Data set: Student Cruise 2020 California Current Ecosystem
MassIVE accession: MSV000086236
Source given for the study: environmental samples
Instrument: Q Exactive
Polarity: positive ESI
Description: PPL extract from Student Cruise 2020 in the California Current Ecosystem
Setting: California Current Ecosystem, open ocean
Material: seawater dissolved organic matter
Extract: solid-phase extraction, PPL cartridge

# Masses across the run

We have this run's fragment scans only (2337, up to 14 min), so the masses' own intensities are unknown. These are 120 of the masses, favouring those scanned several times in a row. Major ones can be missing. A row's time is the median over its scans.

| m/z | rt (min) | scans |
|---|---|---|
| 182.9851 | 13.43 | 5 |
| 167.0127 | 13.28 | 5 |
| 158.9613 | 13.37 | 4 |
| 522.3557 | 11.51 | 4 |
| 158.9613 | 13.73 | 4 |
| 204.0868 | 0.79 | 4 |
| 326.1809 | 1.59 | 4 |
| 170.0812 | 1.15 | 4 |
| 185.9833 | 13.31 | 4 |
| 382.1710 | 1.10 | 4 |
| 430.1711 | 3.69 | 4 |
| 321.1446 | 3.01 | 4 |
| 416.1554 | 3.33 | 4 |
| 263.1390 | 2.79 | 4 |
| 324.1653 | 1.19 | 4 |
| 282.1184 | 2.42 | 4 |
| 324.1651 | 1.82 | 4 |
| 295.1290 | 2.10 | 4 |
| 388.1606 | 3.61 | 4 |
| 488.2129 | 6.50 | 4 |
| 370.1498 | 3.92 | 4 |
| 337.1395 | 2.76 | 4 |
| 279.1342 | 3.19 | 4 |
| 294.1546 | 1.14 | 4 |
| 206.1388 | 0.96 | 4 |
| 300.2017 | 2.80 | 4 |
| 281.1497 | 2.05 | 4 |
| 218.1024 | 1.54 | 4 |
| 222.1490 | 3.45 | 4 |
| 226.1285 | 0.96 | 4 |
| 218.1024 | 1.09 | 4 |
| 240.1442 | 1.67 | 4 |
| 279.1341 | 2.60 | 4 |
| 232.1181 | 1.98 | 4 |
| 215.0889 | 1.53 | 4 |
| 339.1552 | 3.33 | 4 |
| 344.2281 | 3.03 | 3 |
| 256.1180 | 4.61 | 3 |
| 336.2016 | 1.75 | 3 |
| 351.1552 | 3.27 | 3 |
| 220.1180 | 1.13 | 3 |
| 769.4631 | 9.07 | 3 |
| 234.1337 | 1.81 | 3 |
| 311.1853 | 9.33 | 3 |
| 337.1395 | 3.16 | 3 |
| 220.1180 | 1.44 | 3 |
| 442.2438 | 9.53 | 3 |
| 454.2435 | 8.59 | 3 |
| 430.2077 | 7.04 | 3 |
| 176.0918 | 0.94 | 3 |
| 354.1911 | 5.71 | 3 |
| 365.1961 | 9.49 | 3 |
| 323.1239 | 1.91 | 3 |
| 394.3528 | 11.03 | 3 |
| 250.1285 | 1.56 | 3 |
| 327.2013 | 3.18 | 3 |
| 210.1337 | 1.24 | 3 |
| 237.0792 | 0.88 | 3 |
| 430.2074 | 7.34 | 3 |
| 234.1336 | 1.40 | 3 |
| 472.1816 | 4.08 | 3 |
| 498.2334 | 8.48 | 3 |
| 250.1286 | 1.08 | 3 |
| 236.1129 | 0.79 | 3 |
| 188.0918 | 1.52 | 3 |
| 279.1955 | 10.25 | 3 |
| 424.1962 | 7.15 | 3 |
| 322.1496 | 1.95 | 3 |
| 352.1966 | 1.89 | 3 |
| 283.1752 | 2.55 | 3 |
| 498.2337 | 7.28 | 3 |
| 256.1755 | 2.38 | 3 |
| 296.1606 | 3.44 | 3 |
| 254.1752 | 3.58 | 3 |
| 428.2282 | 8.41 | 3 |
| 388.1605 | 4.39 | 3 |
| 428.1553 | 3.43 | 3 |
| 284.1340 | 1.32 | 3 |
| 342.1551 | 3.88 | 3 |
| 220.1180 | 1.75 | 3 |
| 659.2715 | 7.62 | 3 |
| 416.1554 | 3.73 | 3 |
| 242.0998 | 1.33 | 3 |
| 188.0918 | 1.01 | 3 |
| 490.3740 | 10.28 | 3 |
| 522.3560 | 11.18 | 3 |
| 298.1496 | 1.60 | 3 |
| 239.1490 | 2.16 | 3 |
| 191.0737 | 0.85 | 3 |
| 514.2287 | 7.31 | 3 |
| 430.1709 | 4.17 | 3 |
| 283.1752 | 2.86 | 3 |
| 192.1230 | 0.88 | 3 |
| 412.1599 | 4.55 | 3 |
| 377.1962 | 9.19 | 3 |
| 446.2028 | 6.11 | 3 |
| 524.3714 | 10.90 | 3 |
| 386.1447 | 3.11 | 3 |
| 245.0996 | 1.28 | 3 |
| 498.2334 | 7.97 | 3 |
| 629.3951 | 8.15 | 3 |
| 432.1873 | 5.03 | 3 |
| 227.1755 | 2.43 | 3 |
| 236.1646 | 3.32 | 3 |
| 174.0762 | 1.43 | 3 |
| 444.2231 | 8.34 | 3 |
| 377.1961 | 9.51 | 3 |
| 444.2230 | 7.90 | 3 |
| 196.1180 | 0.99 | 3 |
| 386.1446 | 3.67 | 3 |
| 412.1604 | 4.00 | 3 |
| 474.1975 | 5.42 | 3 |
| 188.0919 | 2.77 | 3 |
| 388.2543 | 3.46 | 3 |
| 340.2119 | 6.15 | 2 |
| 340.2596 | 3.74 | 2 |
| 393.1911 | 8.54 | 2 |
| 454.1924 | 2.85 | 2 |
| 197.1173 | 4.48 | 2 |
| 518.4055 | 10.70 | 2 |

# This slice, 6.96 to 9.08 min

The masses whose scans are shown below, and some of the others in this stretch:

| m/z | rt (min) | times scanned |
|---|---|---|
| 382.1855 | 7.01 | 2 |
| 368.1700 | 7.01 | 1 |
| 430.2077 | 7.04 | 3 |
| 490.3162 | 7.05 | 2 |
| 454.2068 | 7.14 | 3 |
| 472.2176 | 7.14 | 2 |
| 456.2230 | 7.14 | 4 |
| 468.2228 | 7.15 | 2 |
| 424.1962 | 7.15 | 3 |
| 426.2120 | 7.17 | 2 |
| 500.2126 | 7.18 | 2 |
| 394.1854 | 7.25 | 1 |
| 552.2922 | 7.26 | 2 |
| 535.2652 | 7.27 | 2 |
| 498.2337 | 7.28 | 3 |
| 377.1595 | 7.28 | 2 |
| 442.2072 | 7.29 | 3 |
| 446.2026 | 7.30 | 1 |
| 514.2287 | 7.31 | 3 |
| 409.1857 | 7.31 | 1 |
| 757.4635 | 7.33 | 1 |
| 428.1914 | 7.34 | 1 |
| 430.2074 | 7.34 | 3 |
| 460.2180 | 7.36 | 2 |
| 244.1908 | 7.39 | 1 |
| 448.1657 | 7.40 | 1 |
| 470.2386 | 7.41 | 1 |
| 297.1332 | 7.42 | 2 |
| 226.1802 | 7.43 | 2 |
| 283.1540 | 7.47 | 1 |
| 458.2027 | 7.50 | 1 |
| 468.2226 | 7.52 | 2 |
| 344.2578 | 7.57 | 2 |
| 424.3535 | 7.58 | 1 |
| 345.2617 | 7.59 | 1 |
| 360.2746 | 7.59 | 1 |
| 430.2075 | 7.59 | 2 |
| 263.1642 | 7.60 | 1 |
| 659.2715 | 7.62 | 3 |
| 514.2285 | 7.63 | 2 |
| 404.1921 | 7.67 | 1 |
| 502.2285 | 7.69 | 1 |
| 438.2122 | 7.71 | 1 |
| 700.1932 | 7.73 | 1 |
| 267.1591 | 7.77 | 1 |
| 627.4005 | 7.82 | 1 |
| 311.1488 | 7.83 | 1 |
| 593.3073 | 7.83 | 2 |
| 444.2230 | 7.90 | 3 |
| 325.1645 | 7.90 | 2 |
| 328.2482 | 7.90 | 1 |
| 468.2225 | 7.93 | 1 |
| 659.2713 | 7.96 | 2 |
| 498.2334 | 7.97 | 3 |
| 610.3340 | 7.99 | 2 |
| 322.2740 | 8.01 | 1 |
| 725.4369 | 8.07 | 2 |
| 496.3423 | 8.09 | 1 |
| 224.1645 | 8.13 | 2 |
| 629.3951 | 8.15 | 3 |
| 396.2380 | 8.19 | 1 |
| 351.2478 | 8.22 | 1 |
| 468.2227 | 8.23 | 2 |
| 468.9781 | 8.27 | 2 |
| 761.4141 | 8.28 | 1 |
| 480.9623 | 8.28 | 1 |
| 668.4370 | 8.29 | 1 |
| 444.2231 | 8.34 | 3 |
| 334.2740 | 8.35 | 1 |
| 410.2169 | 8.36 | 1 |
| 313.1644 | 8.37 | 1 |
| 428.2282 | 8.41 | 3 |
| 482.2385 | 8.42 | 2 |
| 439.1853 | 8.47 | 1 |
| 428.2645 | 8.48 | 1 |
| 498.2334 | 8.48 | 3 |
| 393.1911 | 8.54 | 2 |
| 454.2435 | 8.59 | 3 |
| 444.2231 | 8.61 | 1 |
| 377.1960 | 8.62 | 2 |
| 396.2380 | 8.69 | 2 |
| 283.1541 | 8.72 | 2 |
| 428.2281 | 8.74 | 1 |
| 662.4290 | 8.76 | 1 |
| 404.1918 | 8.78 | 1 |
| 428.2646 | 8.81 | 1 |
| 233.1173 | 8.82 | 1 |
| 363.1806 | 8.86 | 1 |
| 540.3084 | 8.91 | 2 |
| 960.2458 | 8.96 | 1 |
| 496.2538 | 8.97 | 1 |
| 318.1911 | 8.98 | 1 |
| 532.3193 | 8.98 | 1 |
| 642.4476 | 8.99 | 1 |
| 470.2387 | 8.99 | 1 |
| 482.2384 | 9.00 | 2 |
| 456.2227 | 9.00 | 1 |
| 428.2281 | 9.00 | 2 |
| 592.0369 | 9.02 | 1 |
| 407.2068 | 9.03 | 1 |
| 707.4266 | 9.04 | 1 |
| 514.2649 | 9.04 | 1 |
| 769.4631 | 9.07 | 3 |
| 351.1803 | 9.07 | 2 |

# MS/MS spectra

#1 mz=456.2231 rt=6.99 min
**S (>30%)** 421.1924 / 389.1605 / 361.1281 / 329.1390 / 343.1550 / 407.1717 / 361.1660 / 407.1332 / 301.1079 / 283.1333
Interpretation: Ion formula C22H34NO9+; adduct and structure open.

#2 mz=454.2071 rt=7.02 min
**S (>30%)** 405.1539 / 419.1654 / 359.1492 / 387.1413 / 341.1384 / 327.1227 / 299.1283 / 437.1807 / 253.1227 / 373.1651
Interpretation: Ion formula C22H32NO9+; adduct and structure open.

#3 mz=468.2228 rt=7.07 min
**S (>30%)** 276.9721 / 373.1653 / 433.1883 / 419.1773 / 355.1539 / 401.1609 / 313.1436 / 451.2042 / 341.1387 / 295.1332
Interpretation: Likely formula C23H30O9 ([M+NH4]+, ion C23H34NO9+). (p = 0.96).
Peak assignments: 433.1883 = C23H29O8+ (loss of H2O + NH3) | 401.1609 = C22H25O7+ | 373.1653 = C21H25O6+ | 341.1387 = C20H21O5+

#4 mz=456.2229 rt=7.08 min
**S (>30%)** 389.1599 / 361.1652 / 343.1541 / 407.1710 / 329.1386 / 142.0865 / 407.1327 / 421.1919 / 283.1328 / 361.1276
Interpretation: Ion formula C22H34NO9+; adduct and structure open.

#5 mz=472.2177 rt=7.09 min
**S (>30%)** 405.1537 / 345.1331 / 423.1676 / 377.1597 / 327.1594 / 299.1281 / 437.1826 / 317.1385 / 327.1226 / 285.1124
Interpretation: Likely formula C22H30O10 ([M+NH4]+, ion C22H34NO10+).

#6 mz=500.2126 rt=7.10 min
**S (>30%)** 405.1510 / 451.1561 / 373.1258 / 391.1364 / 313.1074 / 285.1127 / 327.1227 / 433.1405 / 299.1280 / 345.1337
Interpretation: Ion formula C23H34NO11+; adduct and structure open. This scan alone may not settle the call.

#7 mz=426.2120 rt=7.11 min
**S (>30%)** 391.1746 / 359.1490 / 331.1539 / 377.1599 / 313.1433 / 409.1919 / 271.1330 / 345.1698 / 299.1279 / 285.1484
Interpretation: Likely formula C21H28O8 ([M+NH4]+, ion C21H32NO8+).

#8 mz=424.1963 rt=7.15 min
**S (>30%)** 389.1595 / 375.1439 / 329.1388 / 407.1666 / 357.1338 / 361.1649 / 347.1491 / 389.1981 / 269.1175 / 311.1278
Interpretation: Ion formula C21H30NO8+; adduct and structure open. (p = 0.99).
Peak assignments: 361.1649 = C20H25O6+ (loss of CH5NO2) | 357.1338 = C20H21O6+ | 347.1491 = C19H23O6+ (loss of C2H7NO2) | 329.1388 = C19H21O5+

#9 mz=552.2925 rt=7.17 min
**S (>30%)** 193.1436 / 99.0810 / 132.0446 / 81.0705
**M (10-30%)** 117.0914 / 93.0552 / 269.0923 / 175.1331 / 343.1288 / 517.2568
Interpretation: Ion formula probably C27H42N3O9+. Another ion of the same compound would help confirm this. (p = 0.62).
Peak assignments: 517.2568 = C27H37N2O8+ (loss of H2O + NH3) | 269.0923 = C15H13N2O3+ | 193.1436 = C9H21O4+ | 175.1331 = C9H19O3+ | 132.0446 = C8H6NO+ | 117.0914 = C6H13O2+ | 99.0810 = C6H11O+ | 93.0552 = C3H9O3+ | 81.0705 = C6H9+

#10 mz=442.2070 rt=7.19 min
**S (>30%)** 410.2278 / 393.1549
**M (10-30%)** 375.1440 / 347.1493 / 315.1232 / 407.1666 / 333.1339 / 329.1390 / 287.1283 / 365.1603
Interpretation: Likely formula C21H28O9 ([M+NH4]+, ion C21H32NO9+). (p = 0.95).
Peak assignments: 393.1549 = C20H25O8+ | 365.1603 = C19H25O7+ (loss of C2H7NO2) | 347.1493 = C19H23O6+ | 333.1339 = C18H21O6+ | 329.1390 = C19H21O5+ | 315.1232 = C18H19O5+

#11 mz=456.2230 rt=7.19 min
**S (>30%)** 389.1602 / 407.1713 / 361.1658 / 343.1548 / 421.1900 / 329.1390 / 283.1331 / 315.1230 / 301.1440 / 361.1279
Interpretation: Likely formula C22H30O9 ([M+NH4]+, ion C22H34NO9+).

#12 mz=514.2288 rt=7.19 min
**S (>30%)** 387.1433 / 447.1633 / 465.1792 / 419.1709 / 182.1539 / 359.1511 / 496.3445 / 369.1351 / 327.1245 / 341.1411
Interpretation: Ion formula C24H36NO11+; adduct and structure open.

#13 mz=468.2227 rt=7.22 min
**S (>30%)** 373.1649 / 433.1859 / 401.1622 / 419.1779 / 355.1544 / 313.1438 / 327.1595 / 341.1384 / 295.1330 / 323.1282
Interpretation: Likely formula C23H30O9 ([M+NH4]+, ion C23H34NO9+).

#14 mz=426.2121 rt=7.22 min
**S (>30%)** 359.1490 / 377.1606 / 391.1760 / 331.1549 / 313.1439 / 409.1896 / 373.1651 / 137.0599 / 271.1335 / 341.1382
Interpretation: Likely formula C21H28O8 ([M+NH4]+, ion C21H32NO8+). (p = 0.95).
Peak assignments: 391.1760 = C21H27O7+ (loss of H2O + NH3) | 377.1606 = C20H25O7+ | 373.1651 = C21H25O6+ (loss of 2 H2O + NH3) | 331.1549 = C19H23O5+ | 313.1439 = C19H21O4+ | 137.0599 = C8H9O2+

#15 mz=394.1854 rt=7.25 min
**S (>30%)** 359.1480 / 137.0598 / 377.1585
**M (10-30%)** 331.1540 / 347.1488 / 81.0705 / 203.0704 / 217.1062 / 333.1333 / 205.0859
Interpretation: Likely formula C20H24O7 ([M+NH4]+, ion C20H28NO7+).

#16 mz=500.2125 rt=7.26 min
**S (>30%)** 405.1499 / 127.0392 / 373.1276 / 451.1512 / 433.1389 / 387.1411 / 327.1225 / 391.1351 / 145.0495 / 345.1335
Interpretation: Ion formula probably C23H34NO11+.

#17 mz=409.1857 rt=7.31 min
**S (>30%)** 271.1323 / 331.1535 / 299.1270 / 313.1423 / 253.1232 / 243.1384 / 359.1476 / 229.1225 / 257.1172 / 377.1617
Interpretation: Likely formula C21H28O8 ([M+H]+, ion C21H29O8+). (p = 0.96).
Peak assignments: 377.1617 = C20H25O7+ (loss of CH4O) | 257.1172 = C16H17O3+ | 243.1384 = C16H19O2+ | 229.1225 = C15H17O2+

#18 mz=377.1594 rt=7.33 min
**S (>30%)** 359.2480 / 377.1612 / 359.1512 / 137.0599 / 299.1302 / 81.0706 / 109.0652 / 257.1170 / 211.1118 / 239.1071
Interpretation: Comes out with scan 15, and the two masses fit one molecule, C20H24O7, as [M+NH4]+ there and [M+H]+ here. That would make the ion C20H25O7+.
Peak assignments: 377.1612 = C20H25O7+ precursor | 239.1071 = C16H15O2+ | 211.1118 = C15H15O+ | 137.0599 = C8H9O2+ | 109.0652 = C7H9O+ | 81.0706 = C6H9+

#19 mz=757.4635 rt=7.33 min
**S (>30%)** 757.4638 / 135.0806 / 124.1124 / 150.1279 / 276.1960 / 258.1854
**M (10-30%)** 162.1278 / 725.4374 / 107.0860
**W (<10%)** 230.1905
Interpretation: By mass alone: 150.1279 C10H16N+, 135.0806 C9H11O+, 124.1124 C8H14N+, 107.0860 C8H11+.

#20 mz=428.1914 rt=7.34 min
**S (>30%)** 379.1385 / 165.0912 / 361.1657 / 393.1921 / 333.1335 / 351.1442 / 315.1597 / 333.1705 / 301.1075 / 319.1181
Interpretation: Likely formula C20H26O9 ([M+NH4]+, ion C20H30NO9+). (p = 0.97).
Peak assignments: 351.1442 = C18H23O7+ (loss of C2H7NO2) | 333.1705 = C19H25O5+ (loss of CH5NO4) | 333.1335 = C18H21O6+ | 319.1181 = C17H19O6+ | 315.1597 = C19H23O4+ | 301.1075 = C17H17O5+ | 165.0912 = C10H13O2+

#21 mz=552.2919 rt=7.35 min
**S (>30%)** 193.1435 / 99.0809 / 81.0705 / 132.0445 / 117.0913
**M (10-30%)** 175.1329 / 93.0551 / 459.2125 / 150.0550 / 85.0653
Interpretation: Ion formula probably C27H42N3O9+. (p = 0.69).
Peak assignments: 193.1435 = C9H21O4+ | 175.1329 = C9H19O3+ | 150.0550 = C8H8NO2+ | 132.0445 = C8H6NO+ | 117.0913 = C6H13O2+ | 99.0809 = C6H11O+ | 93.0551 = C3H9O3+ | 85.0653 = C5H9O+ | 81.0705 = C6H9+

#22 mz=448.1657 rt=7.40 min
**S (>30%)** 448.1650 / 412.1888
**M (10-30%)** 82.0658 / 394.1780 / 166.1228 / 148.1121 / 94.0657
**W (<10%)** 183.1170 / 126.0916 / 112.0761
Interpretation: By mass alone: 166.1228 C10H16NO+, 126.0916 C7H12NO+, 112.0761 C6H10NO+, 94.0657 C6H8N+, 82.0658 C5H8N+.

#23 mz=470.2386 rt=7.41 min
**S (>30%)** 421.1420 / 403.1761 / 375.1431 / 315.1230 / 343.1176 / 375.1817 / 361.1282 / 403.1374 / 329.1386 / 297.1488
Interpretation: Likely formula C23H32O9 ([M+NH4]+, ion C23H36NO9+). Much of the strong signal is not assigned to this ion.

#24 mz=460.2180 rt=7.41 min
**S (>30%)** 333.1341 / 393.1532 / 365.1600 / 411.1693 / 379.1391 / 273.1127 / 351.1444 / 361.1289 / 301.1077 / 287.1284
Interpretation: Likely formula C21H30O10 ([M+NH4]+, ion C21H34NO10+). (p = 0.88).
Peak assignments: 379.1391 = C19H23O8+ | 365.1600 = C19H25O7+ | 361.1289 = C19H21O7+ | 351.1444 = C18H23O7+ | 333.1341 = C18H21O6+

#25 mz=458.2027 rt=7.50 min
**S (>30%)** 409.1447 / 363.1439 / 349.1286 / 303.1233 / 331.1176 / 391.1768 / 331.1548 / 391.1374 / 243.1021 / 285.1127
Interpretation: Likely formula C21H28O10 ([M+NH4]+, ion C21H32NO10+). (p = 0.93).
Peak assignments: 349.1286 = C18H21O7+ | 331.1548 = C19H23O5+ | 243.1021 = C15H15O3+

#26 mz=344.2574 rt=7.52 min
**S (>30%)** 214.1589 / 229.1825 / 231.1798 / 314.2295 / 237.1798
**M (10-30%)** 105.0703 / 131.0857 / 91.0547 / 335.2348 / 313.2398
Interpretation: Likely formula C22H33NO2 ([M+H]+, ion C22H34NO2+). This scan alone may not settle the call. (p = 0.74).
Peak assignments: 229.1825 = C16H23N+• | 214.1589 = C15H20N+ | 131.0857 = C10H11+ | 105.0703 = C8H9+ | 91.0547 = C7H7+

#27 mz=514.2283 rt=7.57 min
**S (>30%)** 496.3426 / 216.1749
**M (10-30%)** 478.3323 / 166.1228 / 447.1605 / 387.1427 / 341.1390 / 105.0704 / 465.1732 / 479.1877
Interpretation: Ion formula C24H36NO11+; adduct and structure open. This scan alone may not settle the call.

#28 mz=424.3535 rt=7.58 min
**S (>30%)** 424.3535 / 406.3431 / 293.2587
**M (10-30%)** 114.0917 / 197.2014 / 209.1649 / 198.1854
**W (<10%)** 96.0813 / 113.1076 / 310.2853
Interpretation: Likely formula C24H45N3O3 ([M+H]+, ion C24H46N3O3+). (p = 0.73).
Peak assignments: 424.3535 = C24H46N3O3+ precursor | 406.3431 = C24H44N3O2+ (loss of H2O) | 209.1649 = C12H21N2O+ | 198.1854 = C12H24NO+ | 197.2014 = C12H25N2+ | 114.0917 = C6H12NO+ | 113.1076 = C6H13N2+ | 96.0813 = C6H10N+

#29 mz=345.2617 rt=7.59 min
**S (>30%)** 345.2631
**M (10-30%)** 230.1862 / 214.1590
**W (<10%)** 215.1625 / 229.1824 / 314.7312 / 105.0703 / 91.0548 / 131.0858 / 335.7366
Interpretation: Ion formula probably C22H34NO2+. The selected precursor is its M+1 isotope peak. (p = 0.75)

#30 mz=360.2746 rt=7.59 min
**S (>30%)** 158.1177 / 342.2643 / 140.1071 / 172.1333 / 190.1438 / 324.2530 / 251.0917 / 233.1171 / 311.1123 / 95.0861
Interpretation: Likely formula C19H37NO5 ([M+H]+, ion C19H38NO5+).

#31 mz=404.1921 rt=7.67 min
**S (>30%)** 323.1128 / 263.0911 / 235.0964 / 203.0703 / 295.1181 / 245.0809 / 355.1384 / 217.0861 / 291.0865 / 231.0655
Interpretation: Likely calcium adduct ion: CaC12H34N3O9+. (p = 0.71)

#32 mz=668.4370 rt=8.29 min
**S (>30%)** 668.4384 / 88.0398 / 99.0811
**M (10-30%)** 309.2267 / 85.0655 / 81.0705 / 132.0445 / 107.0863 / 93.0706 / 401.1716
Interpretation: Ion formula probably C36H62NO10+. (p = 0.84).
Peak assignments: 668.4384 = C36H62NO10+ precursor | 132.0445 = C8H6NO+ | 107.0863 = C8H11+ | 99.0811 = C6H11O+ | 93.0706 = C7H9+ | 88.0398 = C3H6NO2+ | 85.0655 = C5H9O+ | 81.0705 = C6H9+

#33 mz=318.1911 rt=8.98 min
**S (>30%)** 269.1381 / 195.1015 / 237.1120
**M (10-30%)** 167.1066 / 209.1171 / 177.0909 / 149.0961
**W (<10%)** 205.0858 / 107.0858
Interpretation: Likely formula C15H24O6 ([M+NH4]+, ion C15H28NO6+).

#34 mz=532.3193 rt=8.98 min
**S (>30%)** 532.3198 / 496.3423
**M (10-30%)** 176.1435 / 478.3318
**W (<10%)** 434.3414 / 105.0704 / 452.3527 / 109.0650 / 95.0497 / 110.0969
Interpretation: By mass alone: 109.0650 C7H9O+, 105.0704 C8H9+, 95.0497 C6H7O+.

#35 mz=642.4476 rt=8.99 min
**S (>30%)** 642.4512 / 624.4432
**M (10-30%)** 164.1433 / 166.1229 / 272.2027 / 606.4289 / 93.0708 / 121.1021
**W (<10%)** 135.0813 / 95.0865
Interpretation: Ion formula probably C37H60N3O6+. (p = 0.54).
Peak assignments: 642.4512 = C37H60N3O6+ precursor | 606.4289 = C37H56N3O4+ (loss of 2 H2O) | 272.2027 = C18H26NO+ | 166.1229 = C10H16NO+ | 164.1433 = C11H18N+ | 135.0813 = C9H11O+ | 121.1021 = C9H13+ | 95.0865 = C7H11+ | 93.0708 = C7H9+

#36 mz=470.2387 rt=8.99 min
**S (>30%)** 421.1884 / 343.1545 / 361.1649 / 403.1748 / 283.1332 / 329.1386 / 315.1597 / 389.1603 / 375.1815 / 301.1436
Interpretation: Ion formula C23H36NO9+; adduct and structure open. (p = 0.99).
Peak assignments: 389.1603 = C21H25O7+ | 375.1815 = C21H27O6+ | 361.1649 = C20H25O6+ | 343.1545 = C20H23O5+

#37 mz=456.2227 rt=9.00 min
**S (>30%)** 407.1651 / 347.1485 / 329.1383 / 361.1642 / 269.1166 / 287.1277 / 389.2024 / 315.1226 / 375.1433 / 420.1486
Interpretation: Likely formula C22H30O9 ([M+NH4]+, ion C22H34NO9+).

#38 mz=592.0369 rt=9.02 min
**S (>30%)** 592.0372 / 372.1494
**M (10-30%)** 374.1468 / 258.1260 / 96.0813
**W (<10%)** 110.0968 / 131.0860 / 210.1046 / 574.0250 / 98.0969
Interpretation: By mass alone: 131.0860 C10H11+, 110.0968 C7H12N+, 98.0969 C6H12N+, 96.0813 C6H10N+.

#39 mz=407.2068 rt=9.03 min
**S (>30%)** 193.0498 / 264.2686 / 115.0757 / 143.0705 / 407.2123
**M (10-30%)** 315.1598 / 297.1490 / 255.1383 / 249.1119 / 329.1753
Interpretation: Likely formula C22H30O7 ([M+H]+, ion C22H31O7+). (p = 0.88).
Peak assignments: 407.2123 = C22H31O7+ precursor | 329.1753 = C20H25O4+ (loss of C2H6O3) | 315.1598 = C19H23O4+ (loss of C3H8O3) | 297.1490 = C19H21O3+ | 255.1383 = C17H19O2+ | 193.0498 = C10H9O4+ | 143.0705 = C7H11O3+ | 115.0757 = C6H11O2+

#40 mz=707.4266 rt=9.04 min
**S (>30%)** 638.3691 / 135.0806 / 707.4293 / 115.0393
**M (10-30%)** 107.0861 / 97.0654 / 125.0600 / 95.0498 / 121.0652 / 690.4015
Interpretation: Ranked ion formulas (unconfirmed): C41H59N2O8+ 0.55. If C41H59N2O8+: fragments: 690.4015 C41H56NO8+, 638.3691 C37H52NO8+, 135.0806 C9H11O+, 125.0600 C7H9O2+, 121.0652 C8H9O+, 115.0393 C5H7O3+, 107.0861 C8H11+, 97.0654 C6H9O+, 95.0498 C6H7O+. Losses from the precursor: NH3 to 690.4015.

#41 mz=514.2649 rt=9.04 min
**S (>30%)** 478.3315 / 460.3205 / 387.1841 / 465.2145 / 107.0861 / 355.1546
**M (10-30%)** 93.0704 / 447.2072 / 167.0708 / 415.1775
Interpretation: Ion formula probably C25H40NO10+. Another ion of the same compound would help confirm this. (p = 0.83).
Peak assignments: 465.2145 = C24H33O9+ | 415.1775 = C23H27O7+ | 167.0708 = C9H11O3+ | 107.0861 = C8H11+ | 93.0704 = C7H9+

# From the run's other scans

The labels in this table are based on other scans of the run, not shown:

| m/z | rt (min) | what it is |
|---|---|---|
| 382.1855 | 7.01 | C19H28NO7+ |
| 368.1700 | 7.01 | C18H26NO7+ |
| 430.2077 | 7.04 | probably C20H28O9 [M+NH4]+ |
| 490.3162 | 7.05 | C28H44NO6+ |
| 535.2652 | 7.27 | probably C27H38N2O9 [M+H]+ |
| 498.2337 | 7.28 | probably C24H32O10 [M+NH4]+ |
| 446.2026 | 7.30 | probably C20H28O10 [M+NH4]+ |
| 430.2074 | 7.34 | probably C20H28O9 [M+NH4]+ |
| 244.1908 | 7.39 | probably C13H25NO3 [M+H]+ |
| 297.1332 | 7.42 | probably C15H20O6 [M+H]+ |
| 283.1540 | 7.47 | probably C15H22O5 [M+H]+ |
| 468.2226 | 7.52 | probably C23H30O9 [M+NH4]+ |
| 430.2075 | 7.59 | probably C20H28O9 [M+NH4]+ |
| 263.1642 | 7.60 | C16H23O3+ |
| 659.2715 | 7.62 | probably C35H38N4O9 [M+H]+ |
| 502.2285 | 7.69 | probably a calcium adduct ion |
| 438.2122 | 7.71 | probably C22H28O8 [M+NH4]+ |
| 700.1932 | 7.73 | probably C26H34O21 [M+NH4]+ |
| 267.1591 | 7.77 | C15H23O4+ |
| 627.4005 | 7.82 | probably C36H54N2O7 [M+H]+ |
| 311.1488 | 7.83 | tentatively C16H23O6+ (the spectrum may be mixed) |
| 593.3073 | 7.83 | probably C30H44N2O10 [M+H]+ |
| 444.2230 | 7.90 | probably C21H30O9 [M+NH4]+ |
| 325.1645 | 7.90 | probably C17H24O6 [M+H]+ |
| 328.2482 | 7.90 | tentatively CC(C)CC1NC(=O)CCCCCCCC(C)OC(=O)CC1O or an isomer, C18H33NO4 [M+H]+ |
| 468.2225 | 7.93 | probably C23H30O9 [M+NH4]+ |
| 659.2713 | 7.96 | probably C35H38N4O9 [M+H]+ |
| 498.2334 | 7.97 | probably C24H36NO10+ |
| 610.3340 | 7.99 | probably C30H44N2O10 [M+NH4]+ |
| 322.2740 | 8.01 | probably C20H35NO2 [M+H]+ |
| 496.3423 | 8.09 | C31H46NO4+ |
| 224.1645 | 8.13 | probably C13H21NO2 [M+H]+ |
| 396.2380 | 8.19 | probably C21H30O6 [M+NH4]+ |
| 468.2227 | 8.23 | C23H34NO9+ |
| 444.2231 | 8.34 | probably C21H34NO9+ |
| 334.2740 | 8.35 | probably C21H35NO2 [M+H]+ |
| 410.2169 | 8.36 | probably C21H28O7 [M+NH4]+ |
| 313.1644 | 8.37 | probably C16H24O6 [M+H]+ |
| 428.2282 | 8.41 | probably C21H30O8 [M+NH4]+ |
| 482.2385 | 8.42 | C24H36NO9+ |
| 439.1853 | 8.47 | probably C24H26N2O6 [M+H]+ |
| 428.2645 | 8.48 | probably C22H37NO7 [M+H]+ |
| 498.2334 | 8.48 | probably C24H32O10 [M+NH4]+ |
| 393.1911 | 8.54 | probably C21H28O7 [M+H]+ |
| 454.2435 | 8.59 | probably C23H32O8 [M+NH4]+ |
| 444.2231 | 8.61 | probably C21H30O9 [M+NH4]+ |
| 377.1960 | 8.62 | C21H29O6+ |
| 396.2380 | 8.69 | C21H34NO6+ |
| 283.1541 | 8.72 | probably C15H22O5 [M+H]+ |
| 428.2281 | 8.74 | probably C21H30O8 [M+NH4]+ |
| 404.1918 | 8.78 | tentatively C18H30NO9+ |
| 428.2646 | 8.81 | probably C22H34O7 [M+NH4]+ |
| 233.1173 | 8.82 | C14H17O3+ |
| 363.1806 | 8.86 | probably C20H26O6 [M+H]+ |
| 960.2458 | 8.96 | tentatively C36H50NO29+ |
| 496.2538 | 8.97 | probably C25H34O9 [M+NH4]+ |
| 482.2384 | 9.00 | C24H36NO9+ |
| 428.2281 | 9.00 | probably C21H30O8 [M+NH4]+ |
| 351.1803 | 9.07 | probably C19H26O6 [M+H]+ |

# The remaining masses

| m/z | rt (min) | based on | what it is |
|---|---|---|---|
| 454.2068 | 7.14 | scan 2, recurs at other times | probably C22H32NO9+ (perhaps background, or a peak's tail) |
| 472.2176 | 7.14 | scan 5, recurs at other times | probably C22H30O10 [M+NH4]+ (perhaps background, or a peak's tail) |
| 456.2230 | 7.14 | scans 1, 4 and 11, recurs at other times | probably C22H30O9 [M+NH4]+ (perhaps background, or a peak's tail) |
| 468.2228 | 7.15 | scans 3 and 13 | probably C23H30O9 [M+NH4]+ |
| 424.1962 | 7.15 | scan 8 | C21H30NO8+ |
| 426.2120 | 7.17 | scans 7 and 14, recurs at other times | probably C21H28O8 [M+NH4]+ (perhaps background, or a peak's tail) |
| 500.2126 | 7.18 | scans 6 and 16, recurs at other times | probably C23H34NO11+ (perhaps background, or a peak's tail) |
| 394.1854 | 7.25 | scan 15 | probably C20H24O7 [M+NH4]+ |
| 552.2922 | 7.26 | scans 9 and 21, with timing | probably [M+NH4]+ of the molecule that gives 535.2652 (C27H38N2O9) |
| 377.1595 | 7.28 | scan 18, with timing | probably [M+H]+ of the molecule that gives 394.1854 (C20H24O7) |
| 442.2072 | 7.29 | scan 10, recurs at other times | probably C21H28O9 [M+NH4]+ (perhaps background, or a peak's tail) |
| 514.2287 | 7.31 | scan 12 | probably C24H36NO11+ |
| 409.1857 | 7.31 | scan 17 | probably C21H28O8 [M+H]+ |
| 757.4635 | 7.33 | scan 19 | unknown |
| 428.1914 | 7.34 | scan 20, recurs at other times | probably C20H26O9 [M+NH4]+ (perhaps background, or a peak's tail) |
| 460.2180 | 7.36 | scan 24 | probably C21H30O10 [M+NH4]+ |
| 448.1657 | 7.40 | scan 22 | unknown |
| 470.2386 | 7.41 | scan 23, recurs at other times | probably C23H32O9 [M+NH4]+ (the spectrum may be mixed) (perhaps background, or a peak's tail) |
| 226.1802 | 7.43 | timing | probably [M+H-H2O]+ of the molecule that gives 244.1908 (C13H25NO3) |
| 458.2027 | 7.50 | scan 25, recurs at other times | probably C21H28O10 [M+NH4]+ (perhaps background, or a peak's tail) |
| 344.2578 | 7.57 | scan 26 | probably C22H33NO2 [M+H]+ |
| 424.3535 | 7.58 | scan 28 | probably C24H45N3O3 [M+H]+ |
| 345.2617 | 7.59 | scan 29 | perhaps an isotope peak of C22H34NO2+ |
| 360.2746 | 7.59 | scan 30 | probably C19H37NO5 [M+H]+ |
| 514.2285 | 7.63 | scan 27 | probably C24H36NO11+ |
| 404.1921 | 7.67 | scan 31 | probably a calcium adduct ion |
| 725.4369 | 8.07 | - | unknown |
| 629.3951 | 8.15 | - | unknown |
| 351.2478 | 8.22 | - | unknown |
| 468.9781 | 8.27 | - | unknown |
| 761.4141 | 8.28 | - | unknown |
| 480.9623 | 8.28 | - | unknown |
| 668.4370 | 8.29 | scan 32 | tentatively C36H62NO10+ |
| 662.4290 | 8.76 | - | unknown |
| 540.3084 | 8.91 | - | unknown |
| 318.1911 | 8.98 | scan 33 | probably C15H24O6 [M+NH4]+ |
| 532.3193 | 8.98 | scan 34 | unknown |
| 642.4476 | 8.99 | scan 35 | tentatively C37H60N3O6+ |
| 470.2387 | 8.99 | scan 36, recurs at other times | C23H36NO9+ (perhaps background, or a peak's tail) |
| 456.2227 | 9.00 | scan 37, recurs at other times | probably C22H30O9 [M+NH4]+ (perhaps background, or a peak's tail) |
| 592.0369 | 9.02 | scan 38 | unknown |
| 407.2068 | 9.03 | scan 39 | probably C22H30O7 [M+H]+ |
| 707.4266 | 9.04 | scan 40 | unknown |
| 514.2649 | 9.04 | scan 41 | tentatively C25H40NO10+ |
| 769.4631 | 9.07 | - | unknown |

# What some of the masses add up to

- At 7.25 min, 2 masses probably come from one molecule, C20H24O7: 394.1854 [M+NH4]+ and 377.1595 [M+H]+.
- At 7.27 min, 2 masses probably come from one molecule, C27H38N2O9: 535.2652 [M+H]+ and 552.2922 [M+NH4]+.
- At 7.39 min, 2 masses probably come from one molecule, C13H25NO3: 244.1908 [M+H]+ and 226.1802 [M+H-H2O]+.